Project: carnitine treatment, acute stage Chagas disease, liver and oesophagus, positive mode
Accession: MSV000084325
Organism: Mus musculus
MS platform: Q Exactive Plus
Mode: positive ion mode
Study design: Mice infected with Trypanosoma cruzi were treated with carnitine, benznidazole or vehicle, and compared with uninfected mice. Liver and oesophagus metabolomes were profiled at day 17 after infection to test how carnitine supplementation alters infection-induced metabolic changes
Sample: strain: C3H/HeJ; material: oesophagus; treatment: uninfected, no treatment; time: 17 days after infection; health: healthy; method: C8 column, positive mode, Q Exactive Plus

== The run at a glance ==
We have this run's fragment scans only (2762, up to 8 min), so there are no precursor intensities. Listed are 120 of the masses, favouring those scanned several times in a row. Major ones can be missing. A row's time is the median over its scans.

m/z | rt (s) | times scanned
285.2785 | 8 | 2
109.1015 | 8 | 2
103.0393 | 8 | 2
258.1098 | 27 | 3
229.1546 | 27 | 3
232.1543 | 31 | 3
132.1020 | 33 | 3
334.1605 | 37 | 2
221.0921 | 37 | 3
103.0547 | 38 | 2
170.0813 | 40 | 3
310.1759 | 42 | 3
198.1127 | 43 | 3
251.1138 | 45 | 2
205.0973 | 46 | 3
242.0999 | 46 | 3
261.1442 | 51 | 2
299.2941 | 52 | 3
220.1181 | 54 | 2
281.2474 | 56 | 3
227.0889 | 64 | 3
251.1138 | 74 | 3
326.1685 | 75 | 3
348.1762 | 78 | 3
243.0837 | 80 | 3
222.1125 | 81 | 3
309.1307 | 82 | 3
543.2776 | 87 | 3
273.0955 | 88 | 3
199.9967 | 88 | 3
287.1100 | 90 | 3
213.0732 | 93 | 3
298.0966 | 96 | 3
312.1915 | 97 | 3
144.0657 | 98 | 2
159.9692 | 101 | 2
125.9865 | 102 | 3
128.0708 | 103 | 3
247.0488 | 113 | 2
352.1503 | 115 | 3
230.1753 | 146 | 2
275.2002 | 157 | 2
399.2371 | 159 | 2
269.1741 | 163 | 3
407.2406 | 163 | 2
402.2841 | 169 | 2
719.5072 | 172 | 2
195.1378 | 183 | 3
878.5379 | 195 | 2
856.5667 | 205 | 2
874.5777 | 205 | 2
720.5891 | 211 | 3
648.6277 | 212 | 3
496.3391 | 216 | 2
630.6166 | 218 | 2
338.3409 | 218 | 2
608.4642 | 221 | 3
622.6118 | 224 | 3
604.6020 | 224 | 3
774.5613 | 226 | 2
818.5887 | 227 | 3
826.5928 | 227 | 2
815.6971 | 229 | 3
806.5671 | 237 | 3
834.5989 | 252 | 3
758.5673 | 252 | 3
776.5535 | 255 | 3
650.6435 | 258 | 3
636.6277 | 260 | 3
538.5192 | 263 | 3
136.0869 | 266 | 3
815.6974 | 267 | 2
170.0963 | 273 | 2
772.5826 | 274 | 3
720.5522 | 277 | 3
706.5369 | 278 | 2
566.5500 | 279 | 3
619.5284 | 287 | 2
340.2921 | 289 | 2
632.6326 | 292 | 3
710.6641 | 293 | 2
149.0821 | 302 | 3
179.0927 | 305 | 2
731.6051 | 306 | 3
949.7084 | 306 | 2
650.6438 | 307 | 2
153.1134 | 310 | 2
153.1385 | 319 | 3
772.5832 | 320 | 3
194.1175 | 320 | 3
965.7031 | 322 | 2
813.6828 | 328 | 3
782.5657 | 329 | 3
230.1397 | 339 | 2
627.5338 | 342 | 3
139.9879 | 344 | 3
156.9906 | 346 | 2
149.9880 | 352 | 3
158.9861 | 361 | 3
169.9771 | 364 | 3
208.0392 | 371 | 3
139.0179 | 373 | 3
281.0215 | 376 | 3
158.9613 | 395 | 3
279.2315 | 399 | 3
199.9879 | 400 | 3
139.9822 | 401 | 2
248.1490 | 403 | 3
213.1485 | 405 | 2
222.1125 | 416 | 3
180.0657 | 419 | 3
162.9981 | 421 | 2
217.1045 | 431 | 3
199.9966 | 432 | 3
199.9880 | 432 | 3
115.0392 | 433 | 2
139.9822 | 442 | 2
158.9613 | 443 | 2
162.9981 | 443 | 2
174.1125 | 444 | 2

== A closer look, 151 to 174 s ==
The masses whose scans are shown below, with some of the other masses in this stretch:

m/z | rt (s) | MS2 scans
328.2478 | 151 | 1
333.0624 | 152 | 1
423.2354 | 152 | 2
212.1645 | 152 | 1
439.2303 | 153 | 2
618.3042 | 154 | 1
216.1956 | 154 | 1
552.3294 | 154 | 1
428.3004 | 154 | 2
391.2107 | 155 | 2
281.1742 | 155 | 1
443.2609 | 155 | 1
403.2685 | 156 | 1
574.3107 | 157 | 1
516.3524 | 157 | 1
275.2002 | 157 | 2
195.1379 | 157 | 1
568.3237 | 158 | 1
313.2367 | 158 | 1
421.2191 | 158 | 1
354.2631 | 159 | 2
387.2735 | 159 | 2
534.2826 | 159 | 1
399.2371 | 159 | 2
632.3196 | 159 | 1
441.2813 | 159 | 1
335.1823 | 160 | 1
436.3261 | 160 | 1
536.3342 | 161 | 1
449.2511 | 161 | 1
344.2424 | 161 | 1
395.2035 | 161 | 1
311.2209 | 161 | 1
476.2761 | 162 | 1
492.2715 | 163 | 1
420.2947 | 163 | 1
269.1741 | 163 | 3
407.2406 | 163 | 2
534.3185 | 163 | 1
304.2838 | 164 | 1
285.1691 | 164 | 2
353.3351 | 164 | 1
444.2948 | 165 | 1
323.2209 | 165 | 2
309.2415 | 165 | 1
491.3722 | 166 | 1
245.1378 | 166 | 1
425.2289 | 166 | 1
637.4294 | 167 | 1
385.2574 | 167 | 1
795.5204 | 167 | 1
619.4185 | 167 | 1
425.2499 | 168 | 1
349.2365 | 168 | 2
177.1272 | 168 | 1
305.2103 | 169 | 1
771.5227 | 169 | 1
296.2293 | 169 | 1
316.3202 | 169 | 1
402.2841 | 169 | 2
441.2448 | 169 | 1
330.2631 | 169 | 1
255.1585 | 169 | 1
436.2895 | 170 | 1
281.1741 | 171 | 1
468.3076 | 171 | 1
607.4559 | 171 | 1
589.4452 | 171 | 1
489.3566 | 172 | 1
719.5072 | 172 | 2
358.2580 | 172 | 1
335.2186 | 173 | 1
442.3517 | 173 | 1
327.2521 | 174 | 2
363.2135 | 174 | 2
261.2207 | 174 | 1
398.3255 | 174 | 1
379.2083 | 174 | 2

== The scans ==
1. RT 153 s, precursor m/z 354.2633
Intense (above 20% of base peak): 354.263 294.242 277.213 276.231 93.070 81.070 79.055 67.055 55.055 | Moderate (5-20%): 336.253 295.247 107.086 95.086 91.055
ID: Ion formula C20H36NO4+; adduct and structure open. Confidence 1.00.
Peaks:
m/z 55.055 C4H7+
m/z 67.055 C5H7+
m/z 79.055 C6H7+
m/z 81.070 C6H9+
m/z 91.055 C7H7+
m/z 93.070 C7H9+
m/z 95.086 C7H11+
m/z 107.086 C8H11+
m/z 336.253 C20H34NO3+ (H2O lost)
m/z 354.263 C20H36NO4+ (precursor)

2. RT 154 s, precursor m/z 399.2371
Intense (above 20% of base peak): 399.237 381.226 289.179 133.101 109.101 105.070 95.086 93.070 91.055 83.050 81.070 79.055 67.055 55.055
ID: Ion formula C21H35O7+; adduct and structure open. Confidence 0.99.
Peaks:
m/z 55.055 C4H7+
m/z 67.055 C5H7+
m/z 79.055 C6H7+
m/z 81.070 C6H9+
m/z 83.050 C5H7O+
m/z 91.055 C7H7+
m/z 93.070 C7H9+
m/z 95.086 C7H11+
m/z 105.070 C8H9+
m/z 109.101 C8H13+
m/z 133.101 C10H13+
m/z 399.237 C21H35O7+ (precursor)

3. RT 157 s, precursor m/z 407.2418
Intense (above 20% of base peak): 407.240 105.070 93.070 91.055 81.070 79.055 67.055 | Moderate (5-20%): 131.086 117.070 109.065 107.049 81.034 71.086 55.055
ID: Best ion formula, uncertain: C21H36NaO6+. A better scan would help confirm this. Confidence 0.79.
Peaks:
m/z 55.055 C4H7+
m/z 67.055 C5H7+
m/z 71.086 C5H11+
m/z 79.055 C6H7+
m/z 81.034 C5H5O+
m/z 81.070 C6H9+
m/z 91.055 C7H7+
m/z 93.070 C7H9+
m/z 105.070 C8H9+
m/z 107.049 C7H7O+
m/z 109.065 C7H9O+
m/z 117.070 C9H9+
m/z 131.086 C10H11+
m/z 407.240 C21H36NaO6+ (precursor)

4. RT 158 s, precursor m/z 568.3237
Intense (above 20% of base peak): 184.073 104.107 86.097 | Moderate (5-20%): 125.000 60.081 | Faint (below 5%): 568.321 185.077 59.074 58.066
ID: Tentatively the lipid PC 18:1;O2 (C26H50NO10P, [M+H]+). Confidence 0.66.
Peaks:
m/z 60.081 C3H10N+
m/z 86.097 C5H12N+
m/z 104.107 C5H14NO+
m/z 125.000 C2H6O4P+
m/z 184.073 C5H15NO4P+
m/z 568.321 C26H51NO10P+ (precursor)

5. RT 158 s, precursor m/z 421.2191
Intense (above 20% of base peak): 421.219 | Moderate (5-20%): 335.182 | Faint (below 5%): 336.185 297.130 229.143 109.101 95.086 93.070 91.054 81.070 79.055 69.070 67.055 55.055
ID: Ion C21H34NaO7+, likely [M+Na]+ of C21H34O7; structure open. Confidence 0.89.
Peaks:
m/z 55.055 C4H7+
m/z 67.055 C5H7+
m/z 69.070 C5H9+
m/z 79.055 C6H7+
m/z 81.070 C6H9+
m/z 91.054 C7H7+
m/z 93.070 C7H9+
m/z 95.086 C7H11+
m/z 109.101 C8H13+
m/z 335.182 C17H28NaO5+ (C4H6O2 lost)
m/z 421.219 C21H34NaO7+ (precursor)

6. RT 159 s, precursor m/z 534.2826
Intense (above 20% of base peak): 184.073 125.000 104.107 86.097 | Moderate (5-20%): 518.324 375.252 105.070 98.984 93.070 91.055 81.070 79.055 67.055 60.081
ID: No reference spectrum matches. Candidate ion formulas, none certain: C25H45NO9P+ 0.41. Low-mass fragments fit 105.070 C8H9+, 104.107 C5H14NO+, 93.070 C7H9+, 91.055 C7H7+, 86.097 C5H12N+, 81.070 C6H9+, 79.055 C6H7+, 67.055 C5H7+, 60.081 C3H10N+.

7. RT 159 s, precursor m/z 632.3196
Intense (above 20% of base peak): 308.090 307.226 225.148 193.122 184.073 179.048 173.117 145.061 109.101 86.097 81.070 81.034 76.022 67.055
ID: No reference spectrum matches. Formula: undetermined. Low-mass fragments fit 145.061 C5H9N2O3+, 109.101 C8H13+, 86.097 C5H12N+, 81.070 C6H9+, 81.034 C5H5O+, 67.055 C5H7+.

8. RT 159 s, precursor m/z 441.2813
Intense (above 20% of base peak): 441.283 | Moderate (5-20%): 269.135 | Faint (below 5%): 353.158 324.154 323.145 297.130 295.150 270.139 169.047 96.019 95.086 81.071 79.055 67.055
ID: Ion C22H42NaO7+, likely [M+Na]+ of C22H42O7; structure open. This ion alone may not settle the call. Confidence 0.80.
Peaks:
m/z 67.055 C5H7+
m/z 79.055 C6H7+
m/z 81.071 C6H9+
m/z 95.086 C7H11+
m/z 169.047 C6H10NaO4+
m/z 269.135 C12H22NaO5+ (C10H20O2 lost)
m/z 441.283 C22H42NaO7+ (precursor)

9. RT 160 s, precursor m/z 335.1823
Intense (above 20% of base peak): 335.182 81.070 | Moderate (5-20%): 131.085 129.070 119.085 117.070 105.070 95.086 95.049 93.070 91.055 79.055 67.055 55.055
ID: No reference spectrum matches. Candidate ion formulas, none certain: C17H28NaO5+ 0.12. Low-mass fragments fit 131.085 C10H11+, 129.070 C10H9+, 119.085 C9H11+, 117.070 C9H9+, 105.070 C8H9+, 95.086 C7H11+, 95.049 C6H7O+, 93.070 C7H9+, 91.055 C7H7+, 81.070 C6H9+, 79.055 C6H7+, 67.055 C5H7+, 55.055 C4H7+.

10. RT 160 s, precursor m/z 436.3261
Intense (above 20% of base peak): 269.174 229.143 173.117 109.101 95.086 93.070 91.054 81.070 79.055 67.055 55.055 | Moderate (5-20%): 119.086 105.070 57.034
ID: Comes out with scan 8, and together they fit one molecule, C22H42O7, as [M+Na]+ there and [M+NH4]+ here. The ion is then C22H46NO7+.
Peaks:
m/z 55.055 C4H7+
m/z 57.034 C3H5O+
m/z 67.055 C5H7+
m/z 79.055 C6H7+
m/z 81.070 C6H9+
m/z 91.054 C7H7+
m/z 93.070 C7H9+
m/z 95.086 C7H11+
m/z 105.070 C8H9+
m/z 109.101 C8H13+
m/z 119.086 C9H11+
m/z 173.117 C9H17O3+
m/z 229.143 C12H21O4+

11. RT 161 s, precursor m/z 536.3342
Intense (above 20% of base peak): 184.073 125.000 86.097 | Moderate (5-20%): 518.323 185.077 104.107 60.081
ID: Ion C26H51NO8P+, likely [M+H]+ of C26H50NO8P; structure open. Confidence 0.98. Likely class: Glycerophospholipids.
Peaks:
m/z 60.081 C3H10N+
m/z 86.097 C5H12N+
m/z 104.107 C5H14NO+
m/z 125.000 C2H6O4P+
m/z 184.073 C5H15NO4P+
m/z 518.323 C26H49NO7P+ (H2O lost)

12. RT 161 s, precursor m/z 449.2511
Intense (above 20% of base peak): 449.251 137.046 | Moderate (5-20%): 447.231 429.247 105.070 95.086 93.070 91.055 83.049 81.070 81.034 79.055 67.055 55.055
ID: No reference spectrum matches. Formula: undetermined. Precursor loses HF to 429.247. Low-mass fragments fit 105.070 C8H9+, 95.086 C7H11+, 93.070 C7H9+, 91.055 C7H7+, 83.049 C5H7O+, 81.070 C6H9+, 81.034 C5H5O+, 79.055 C6H7+, 67.055 C5H7+, 55.055 C4H7+.

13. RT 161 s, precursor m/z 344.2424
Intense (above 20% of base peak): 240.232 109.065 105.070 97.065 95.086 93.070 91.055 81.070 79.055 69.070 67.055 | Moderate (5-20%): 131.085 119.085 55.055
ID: Ion C18H34NO5+, likely [M+NH4]+ of C18H30O5; structure open. Confidence 0.96.
Peaks:
m/z 55.055 C4H7+
m/z 67.055 C5H7+
m/z 69.070 C5H9+
m/z 79.055 C6H7+
m/z 81.070 C6H9+
m/z 91.055 C7H7+
m/z 93.070 C7H9+
m/z 95.086 C7H11+
m/z 97.065 C6H9O+
m/z 105.070 C8H9+
m/z 109.065 C7H9O+
m/z 119.085 C9H11+
m/z 131.085 C10H11+

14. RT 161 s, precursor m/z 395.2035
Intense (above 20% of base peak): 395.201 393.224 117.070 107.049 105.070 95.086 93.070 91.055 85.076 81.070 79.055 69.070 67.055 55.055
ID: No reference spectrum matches. Formula: undetermined. Low-mass fragments fit 117.070 C9H9+, 107.049 C7H7O+, 105.070 C8H9+, 95.086 C7H11+, 93.070 C7H9+, 91.055 C7H7+, 85.076 C4H9N2+, 81.070 C6H9+, 79.055 C6H7+, 69.070 C5H9+, 67.055 C5H7+, 55.055 C4H7+.

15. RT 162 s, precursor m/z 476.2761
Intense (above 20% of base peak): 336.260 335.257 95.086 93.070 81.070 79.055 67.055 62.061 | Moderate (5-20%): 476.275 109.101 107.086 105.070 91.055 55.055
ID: Ion formula C23H43NO7P+; adduct and structure open. Confidence 1.00. Likely class: Glycerophospholipids.
Peaks:
m/z 55.055 C4H7+
m/z 62.061 C2H8NO+
m/z 67.055 C5H7+
m/z 79.055 C6H7+
m/z 81.070 C6H9+
m/z 91.055 C7H7+
m/z 93.070 C7H9+
m/z 95.086 C7H11+
m/z 105.070 C8H9+
m/z 107.086 C8H11+
m/z 109.101 C8H13+
m/z 476.275 C23H43NO7P+ (precursor)

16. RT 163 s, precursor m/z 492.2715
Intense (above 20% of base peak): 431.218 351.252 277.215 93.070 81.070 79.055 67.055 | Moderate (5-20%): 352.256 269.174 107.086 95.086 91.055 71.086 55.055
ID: Best ion formula, uncertain: C23H43NO8P+. Confidence 0.78. Likely class: Glycerophospholipids.
Peaks:
m/z 55.055 C4H7+
m/z 67.055 C5H7+
m/z 71.086 C5H11+
m/z 79.055 C6H7+
m/z 81.070 C6H9+
m/z 91.055 C7H7+
m/z 93.070 C7H9+
m/z 95.086 C7H11+
m/z 107.086 C8H11+

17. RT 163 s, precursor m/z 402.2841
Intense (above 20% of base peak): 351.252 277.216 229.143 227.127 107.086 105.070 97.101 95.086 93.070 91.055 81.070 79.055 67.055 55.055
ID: Ion formula C21H40NO6+; adduct and structure open. Confidence 1.00.
Peaks:
m/z 55.055 C4H7+
m/z 67.055 C5H7+
m/z 79.055 C6H7+
m/z 81.070 C6H9+
m/z 91.055 C7H7+
m/z 93.070 C7H9+
m/z 95.086 C7H11+
m/z 97.101 C7H13+
m/z 105.070 C8H9+
m/z 107.086 C8H11+
m/z 227.127 C12H19O4+ (C9H21NO2 lost)
m/z 229.143 C12H21O4+ (C9H19NO2 lost)
m/z 277.216 C18H29O2+

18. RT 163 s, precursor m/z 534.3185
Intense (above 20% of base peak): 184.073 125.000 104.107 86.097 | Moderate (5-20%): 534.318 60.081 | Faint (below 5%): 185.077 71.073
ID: Probably PC 18:2, C26H48NO8P, as [M+H]+. Confidence 0.72.
Peaks:
m/z 60.081 C3H10N+
m/z 86.097 C5H12N+
m/z 104.107 C5H14NO+
m/z 125.000 C2H6O4P+
m/z 184.073 C5H15NO4P+
m/z 534.318 C26H49NO8P+ (precursor)

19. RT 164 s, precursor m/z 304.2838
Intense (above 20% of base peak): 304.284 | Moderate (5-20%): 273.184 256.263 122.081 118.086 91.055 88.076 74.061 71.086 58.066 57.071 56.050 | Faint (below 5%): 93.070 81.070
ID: Tentatively N,N-bis(2-hydroxyethyl)tridecan-1-amine oxide, CCCCCCCCCCCCC[N+]([O-])(CCO)CCO or a related isomer (C17H37NO3, [M+H]+). Confidence 0.59.
Peaks:
m/z 56.050 C3H6N+
m/z 57.071 C4H9+
m/z 58.066 C3H8N+
m/z 71.086 C5H11+
m/z 74.061 C3H8NO+
m/z 81.070 C6H9+
m/z 88.076 C4H10NO+
m/z 91.055 C7H7+
m/z 93.070 C7H9+
m/z 118.086 C5H12NO2+ (C12H26O lost)
m/z 122.081 C4H12NO3+ (C13H26 lost)
m/z 256.263 C16H34NO+ (CH4O2 lost)
m/z 304.284 C17H38NO3+ (precursor)

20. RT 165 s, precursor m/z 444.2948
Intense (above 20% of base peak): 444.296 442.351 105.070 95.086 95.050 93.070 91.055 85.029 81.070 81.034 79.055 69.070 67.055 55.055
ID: Best ion formula, uncertain: C23H42NO7+. Confidence 0.69.
Peaks:
m/z 55.055 C4H7+
m/z 67.055 C5H7+
m/z 69.070 C5H9+
m/z 79.055 C6H7+
m/z 81.034 C5H5O+
m/z 81.070 C6H9+
m/z 85.029 C4H5O2+
m/z 91.055 C7H7+
m/z 93.070 C7H9+
m/z 95.050 C6H7O+
m/z 95.086 C7H11+
m/z 105.070 C8H9+
m/z 444.296 C23H42NO7+ (precursor)

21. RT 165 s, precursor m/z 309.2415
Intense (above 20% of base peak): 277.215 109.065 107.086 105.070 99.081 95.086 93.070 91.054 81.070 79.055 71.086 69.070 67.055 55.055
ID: Ion formula C19H33O3+; adduct and structure open. Confidence 1.00. Likely class: Fatty Acyls.
Peaks:
m/z 55.055 C4H7+
m/z 67.055 C5H7+
m/z 69.070 C5H9+
m/z 71.086 C5H11+
m/z 79.055 C6H7+
m/z 81.070 C6H9+
m/z 91.054 C7H7+
m/z 93.070 C7H9+
m/z 95.086 C7H11+
m/z 99.081 C6H11O+
m/z 105.070 C8H9+
m/z 107.086 C8H11+
m/z 109.065 C7H9O+

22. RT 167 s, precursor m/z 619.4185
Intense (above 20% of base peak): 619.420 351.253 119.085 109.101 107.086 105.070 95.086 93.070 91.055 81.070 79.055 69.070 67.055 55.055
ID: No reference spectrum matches. Formula: undetermined. Low-mass fragments fit 119.085 C9H11+, 109.101 C8H13+, 107.086 C8H11+, 105.070 C8H9+, 95.086 C7H11+, 93.070 C7H9+, 91.055 C7H7+, 81.070 C6H9+, 79.055 C6H7+, 69.070 C5H9+, 67.055 C5H7+, 55.055 C4H7+.

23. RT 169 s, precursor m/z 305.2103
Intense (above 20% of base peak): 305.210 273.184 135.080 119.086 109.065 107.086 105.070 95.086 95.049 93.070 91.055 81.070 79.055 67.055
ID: Ion formula C19H29O3+; adduct and structure open. Confidence 0.99.
Peaks:
m/z 67.055 C5H7+
m/z 79.055 C6H7+
m/z 81.070 C6H9+
m/z 91.055 C7H7+
m/z 93.070 C7H9+
m/z 95.049 C6H7O+
m/z 95.086 C7H11+
m/z 105.070 C8H9+
m/z 107.086 C8H11+ (C11H18O3 lost)
m/z 109.065 C7H9O+ (C12H20O2 lost)
m/z 119.086 C9H11+ (C10H18O3 lost)
m/z 135.080 C9H11O+ (C10H18O2 lost)
m/z 273.184 C18H25O2+ (CH4O lost)
m/z 305.210 C19H29O3+ (precursor)

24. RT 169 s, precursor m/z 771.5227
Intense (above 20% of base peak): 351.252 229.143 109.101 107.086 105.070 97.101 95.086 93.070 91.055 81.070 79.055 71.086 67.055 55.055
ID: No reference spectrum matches. Formula: undetermined. Low-mass fragments fit 109.101 C8H13+, 107.086 C8H11+, 105.070 C8H9+, 97.101 C7H13+, 95.086 C7H11+, 93.070 C7H9+, 91.055 C7H7+, 81.070 C6H9+, 79.055 C6H7+, 71.086 C5H11+, 67.055 C5H7+, 55.055 C4H7+.

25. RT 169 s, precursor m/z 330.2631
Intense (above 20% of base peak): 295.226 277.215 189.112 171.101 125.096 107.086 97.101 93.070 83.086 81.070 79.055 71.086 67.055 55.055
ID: Ion C18H36NO4+, likely [M+NH4]+ of C18H32O4; structure open. Confidence 0.95. Likely class: Fatty Acyls.
Peaks:
m/z 55.055 C4H7+
m/z 67.055 C5H7+
m/z 71.086 C5H11+
m/z 79.055 C6H7+
m/z 81.070 C6H9+
m/z 83.086 C6H11+
m/z 93.070 C7H9+
m/z 97.101 C7H13+
m/z 107.086 C8H11+
m/z 125.096 C8H13O+
m/z 171.101 C9H15O3+ (C9H21NO lost)
m/z 189.112 C9H17O4+ (C9H19N lost)

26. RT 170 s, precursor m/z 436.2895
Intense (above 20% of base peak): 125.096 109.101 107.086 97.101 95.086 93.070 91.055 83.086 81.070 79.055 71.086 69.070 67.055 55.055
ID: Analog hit: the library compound | CC(O)C=CC1C(C)C(OC2OC(CO)C(O)C(O)C2O)C(O)CC1(C)C | [M+NH4]+ | delta +28.0313 | +C2H4. 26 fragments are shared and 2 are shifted. Formula C21H38O8, [M+NH4]+. The link is tentative.
Peaks:
m/z 55.055 C4H7+
m/z 67.055 C5H7+
m/z 69.070 C5H9+
m/z 79.055 C6H7+
m/z 81.070 C6H9+
m/z 83.086 C6H11+
m/z 91.055 C7H7+
m/z 93.070 C7H9+
m/z 95.086 C7H11+
m/z 97.101 C7H13+
m/z 107.086 C8H11+
m/z 109.101 C8H13+
m/z 125.096 C8H13O+

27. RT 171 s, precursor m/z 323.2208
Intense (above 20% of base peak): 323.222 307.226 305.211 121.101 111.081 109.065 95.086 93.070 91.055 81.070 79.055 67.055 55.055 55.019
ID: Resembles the [M+H-H2O]+ spectrum of FA 18:3;O2 (m/z 293.2111); the precursor differs by +CH2O. (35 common, 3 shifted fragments) Ion formula C19H31O4+. The scaffold is a hypothesis.
Peaks:
m/z 55.019 C3H3O+
m/z 55.055 C4H7+
m/z 67.055 C5H7+
m/z 79.055 C6H7+
m/z 81.070 C6H9+
m/z 91.055 C7H7+
m/z 93.070 C7H9+
m/z 95.086 C7H11+
m/z 109.065 C7H9O+
m/z 111.081 C7H11O+
m/z 305.211 C19H29O3+ (H2O lost)
m/z 323.222 C19H31O4+ (precursor)

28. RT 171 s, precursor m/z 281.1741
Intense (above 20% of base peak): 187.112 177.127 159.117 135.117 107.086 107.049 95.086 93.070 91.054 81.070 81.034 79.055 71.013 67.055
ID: Ion formula C16H25O4+; adduct and structure open. Confidence 0.99.
Peaks:
m/z 67.055 C5H7+
m/z 71.013 C3H3O2+
m/z 79.055 C6H7+
m/z 81.034 C5H5O+
m/z 81.070 C6H9+
m/z 91.054 C7H7+ (C9H18O4 lost)
m/z 93.070 C7H9+ (C9H16O4 lost)
m/z 95.086 C7H11+ (C9H14O4 lost)
m/z 107.049 C7H7O+ (C9H18O3 lost)
m/z 107.086 C8H11+ (C8H14O4 lost)
m/z 135.117 C10H15+ (C6H10O4 lost)
m/z 159.117 C12H15+ (C4H10O4 lost)
m/z 177.127 C12H17O+ (C4H8O3 lost)
m/z 187.112 C13H15O+
Possible structures for C16H24O4 [M+H]+ (probability):
CC1CCCC=CC2CC(O)CC2C(O)C=CC(=O)O1, p=0.14
C#CCCCCCCCCC1C(=O)OC(C)(C)OC1=O (in silico), p=0.03
none of these, p=0.83

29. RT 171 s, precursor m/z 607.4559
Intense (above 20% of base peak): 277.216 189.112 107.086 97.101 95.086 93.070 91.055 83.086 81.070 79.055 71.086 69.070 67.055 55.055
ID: Ion formula C36H63O7+; adduct and structure open. This ion alone may not settle the call. Confidence 0.92.
Peaks:
m/z 55.055 C4H7+
m/z 67.055 C5H7+
m/z 69.070 C5H9+
m/z 71.086 C5H11+
m/z 79.055 C6H7+
m/z 81.070 C6H9+
m/z 83.086 C6H11+
m/z 91.055 C7H7+
m/z 93.070 C7H9+
m/z 95.086 C7H11+
m/z 97.101 C7H13+
m/z 107.086 C8H11+
m/z 189.112 C9H17O4+
m/z 277.216 C18H29O2+

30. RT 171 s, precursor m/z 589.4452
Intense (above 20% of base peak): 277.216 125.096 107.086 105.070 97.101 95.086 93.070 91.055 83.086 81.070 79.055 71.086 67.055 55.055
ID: Ion formula C36H61O6+; adduct and structure open. Confidence 0.99.
Peaks:
m/z 55.055 C4H7+
m/z 67.055 C5H7+
m/z 71.086 C5H11+
m/z 79.055 C6H7+
m/z 81.070 C6H9+
m/z 83.086 C6H11+
m/z 91.055 C7H7+
m/z 93.070 C7H9+
m/z 95.086 C7H11+
m/z 97.101 C7H13+
m/z 105.070 C8H9+
m/z 107.086 C8H11+
m/z 125.096 C8H13O+
m/z 277.216 C18H29O2+

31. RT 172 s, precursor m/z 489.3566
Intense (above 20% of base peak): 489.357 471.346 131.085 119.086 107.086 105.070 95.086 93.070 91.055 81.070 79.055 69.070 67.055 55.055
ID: The ion is best explained as C30H49O5+.
Peaks:
m/z 55.055 C4H7+
m/z 67.055 C5H7+
m/z 69.070 C5H9+
m/z 79.055 C6H7+
m/z 81.070 C6H9+
m/z 91.055 C7H7+
m/z 93.070 C7H9+
m/z 95.086 C7H11+
m/z 105.070 C8H9+
m/z 107.086 C8H11+
m/z 119.086 C9H11+
m/z 131.085 C10H11+
m/z 471.346 C30H47O4+ (H2O lost)
m/z 489.357 C30H49O5+ (precursor)

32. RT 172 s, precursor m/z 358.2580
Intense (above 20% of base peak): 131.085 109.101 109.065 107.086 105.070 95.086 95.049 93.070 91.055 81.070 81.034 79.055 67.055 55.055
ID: Ion C19H36NO5+, likely [M+NH4]+ of C19H32O5; structure open. Confidence 0.97.
Peaks:
m/z 55.055 C4H7+
m/z 67.055 C5H7+
m/z 79.055 C6H7+
m/z 81.034 C5H5O+
m/z 81.070 C6H9+
m/z 91.055 C7H7+
m/z 93.070 C7H9+
m/z 95.049 C6H7O+
m/z 95.086 C7H11+
m/z 105.070 C8H9+
m/z 107.086 C8H11+
m/z 109.065 C7H9O+
m/z 109.101 C8H13+
m/z 131.085 C10H11+

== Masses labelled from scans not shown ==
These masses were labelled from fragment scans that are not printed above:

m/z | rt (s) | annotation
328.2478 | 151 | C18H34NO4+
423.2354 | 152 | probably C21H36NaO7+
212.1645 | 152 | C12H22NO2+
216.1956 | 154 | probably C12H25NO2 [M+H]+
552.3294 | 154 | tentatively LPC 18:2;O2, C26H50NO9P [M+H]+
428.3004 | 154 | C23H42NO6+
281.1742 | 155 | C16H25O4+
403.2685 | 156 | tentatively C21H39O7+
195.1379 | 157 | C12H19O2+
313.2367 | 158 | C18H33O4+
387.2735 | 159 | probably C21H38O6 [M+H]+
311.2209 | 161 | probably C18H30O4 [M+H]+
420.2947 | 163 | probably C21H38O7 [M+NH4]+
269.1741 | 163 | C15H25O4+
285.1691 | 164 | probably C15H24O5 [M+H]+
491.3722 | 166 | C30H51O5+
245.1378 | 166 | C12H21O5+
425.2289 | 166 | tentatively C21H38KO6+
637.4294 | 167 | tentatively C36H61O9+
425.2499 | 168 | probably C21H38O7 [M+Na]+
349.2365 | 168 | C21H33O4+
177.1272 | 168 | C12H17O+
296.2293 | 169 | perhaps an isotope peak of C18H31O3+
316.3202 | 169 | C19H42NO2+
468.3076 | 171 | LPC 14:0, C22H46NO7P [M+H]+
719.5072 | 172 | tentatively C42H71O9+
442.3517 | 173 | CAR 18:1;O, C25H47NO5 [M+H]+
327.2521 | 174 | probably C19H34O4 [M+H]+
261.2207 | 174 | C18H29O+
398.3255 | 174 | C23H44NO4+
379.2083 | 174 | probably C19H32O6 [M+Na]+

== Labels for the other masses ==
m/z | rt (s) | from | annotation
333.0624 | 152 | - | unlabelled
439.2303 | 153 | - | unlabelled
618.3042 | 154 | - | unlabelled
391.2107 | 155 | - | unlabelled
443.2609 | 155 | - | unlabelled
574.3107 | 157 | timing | probably [M+Na]+ of the molecule that gives 552.3294 (tentatively LPC 18:2;O2)
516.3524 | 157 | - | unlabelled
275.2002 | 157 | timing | probably [M+H-2H2O]+ of the molecule that gives 311.2209 (C18H30O4)
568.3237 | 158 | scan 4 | tentatively PC 18:1;O2, C26H50NO10P [M+H]+
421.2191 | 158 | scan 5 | probably C21H34O7 [M+Na]+
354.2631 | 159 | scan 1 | C20H36NO4+
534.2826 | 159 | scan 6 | unlabelled
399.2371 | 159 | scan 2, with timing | probably [M+H]+ of the molecule that gives 421.2191 (C21H34O7)
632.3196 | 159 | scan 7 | unlabelled
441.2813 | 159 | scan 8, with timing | probably [M+Na]+ of the molecule that gives 436.3261 (C22H42O7)
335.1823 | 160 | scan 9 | unlabelled
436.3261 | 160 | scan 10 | probably C22H42O7 [M+NH4]+
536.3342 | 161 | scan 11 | probably C26H50NO8P [M+H]+
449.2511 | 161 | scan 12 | unlabelled
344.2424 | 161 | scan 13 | probably C18H30O5 [M+NH4]+
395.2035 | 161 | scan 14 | unlabelled
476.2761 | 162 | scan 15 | C23H43NO7P+
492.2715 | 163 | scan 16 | tentatively C23H43NO8P+
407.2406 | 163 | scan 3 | tentatively C21H36NaO6+
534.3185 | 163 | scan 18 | likely PC 18:2, C26H48NO8P [M+H]+
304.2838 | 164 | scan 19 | tentatively N,N-bis(2-hydroxyethyl)tridecan-1-amine oxide or an isomer, C17H37NO3 [M+H]+, usually a lab contaminant
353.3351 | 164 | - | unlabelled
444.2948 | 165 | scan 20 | tentatively C23H42NO7+
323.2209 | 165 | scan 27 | C19H31O4+
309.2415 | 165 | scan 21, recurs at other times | C19H33O3+ (perhaps background, or a peak's tail)
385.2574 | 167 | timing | probably [M+H-H2O]+ of the molecule that gives 420.2947 (C21H38O7)
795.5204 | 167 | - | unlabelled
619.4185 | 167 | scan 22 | unlabelled
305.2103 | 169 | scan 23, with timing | probably [M+H-2H2O]+ of the molecule that gives 358.2580 (C19H32O5)
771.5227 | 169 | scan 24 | unlabelled
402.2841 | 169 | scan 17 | C21H40NO6+
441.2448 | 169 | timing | probably [M+Na]+ of the molecule that gives 436.2895 (C21H38O8)
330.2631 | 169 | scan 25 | probably C18H32O4 [M+NH4]+
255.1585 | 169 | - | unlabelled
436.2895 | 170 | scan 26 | probably C21H38O8 [M+NH4]+
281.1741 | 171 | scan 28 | C16H25O4+
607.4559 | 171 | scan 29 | probably C36H63O7+
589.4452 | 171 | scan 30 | C36H61O6+
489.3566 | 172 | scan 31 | C30H49O5+
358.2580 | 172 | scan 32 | probably C19H32O5 [M+NH4]+
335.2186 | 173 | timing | probably [M+Na]+ of the molecule that gives 330.2631 (C18H32O4)
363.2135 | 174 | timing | probably [M+Na]+ of the molecule that gives 358.2580 (C19H32O5)

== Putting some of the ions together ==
- At 154 s, 2 masses probably come from one molecule, tentatively LPC 18:2;O2 (C26H50NO9P): 552.3294 [M+H]+ and 574.3107 [M+Na]+.
- At 158 s, 2 masses probably come from one molecule, C21H34O7: 421.2191 [M+Na]+ and 399.2371 [M+H]+.
- At 160 s, 2 masses probably come from one molecule, C22H42O7: 436.3261 [M+NH4]+ and 441.2813 [M+Na]+.
- At 161 s, 2 masses probably come from one molecule, C18H30O4: 311.2209 [M+H]+ and 275.2002 [M+H-2H2O]+.
- At 163 s, 2 masses probably come from one molecule, C21H38O7: 420.2947 [M+NH4]+ and 385.2574 [M+H-H2O]+.
- At 169 s, 2 masses probably come from one molecule, C18H32O4: 330.2631 [M+NH4]+ and 335.2186 [M+Na]+.
- At 170 s, 2 masses probably come from one molecule, C21H38O8: 436.2895 [M+NH4]+ and 441.2448 [M+Na]+.
- At 172 s, 3 masses probably come from one molecule, C19H32O5: 358.2580 [M+NH4]+, 363.2135 [M+Na]+ and 305.2103 [M+H-2H2O]+.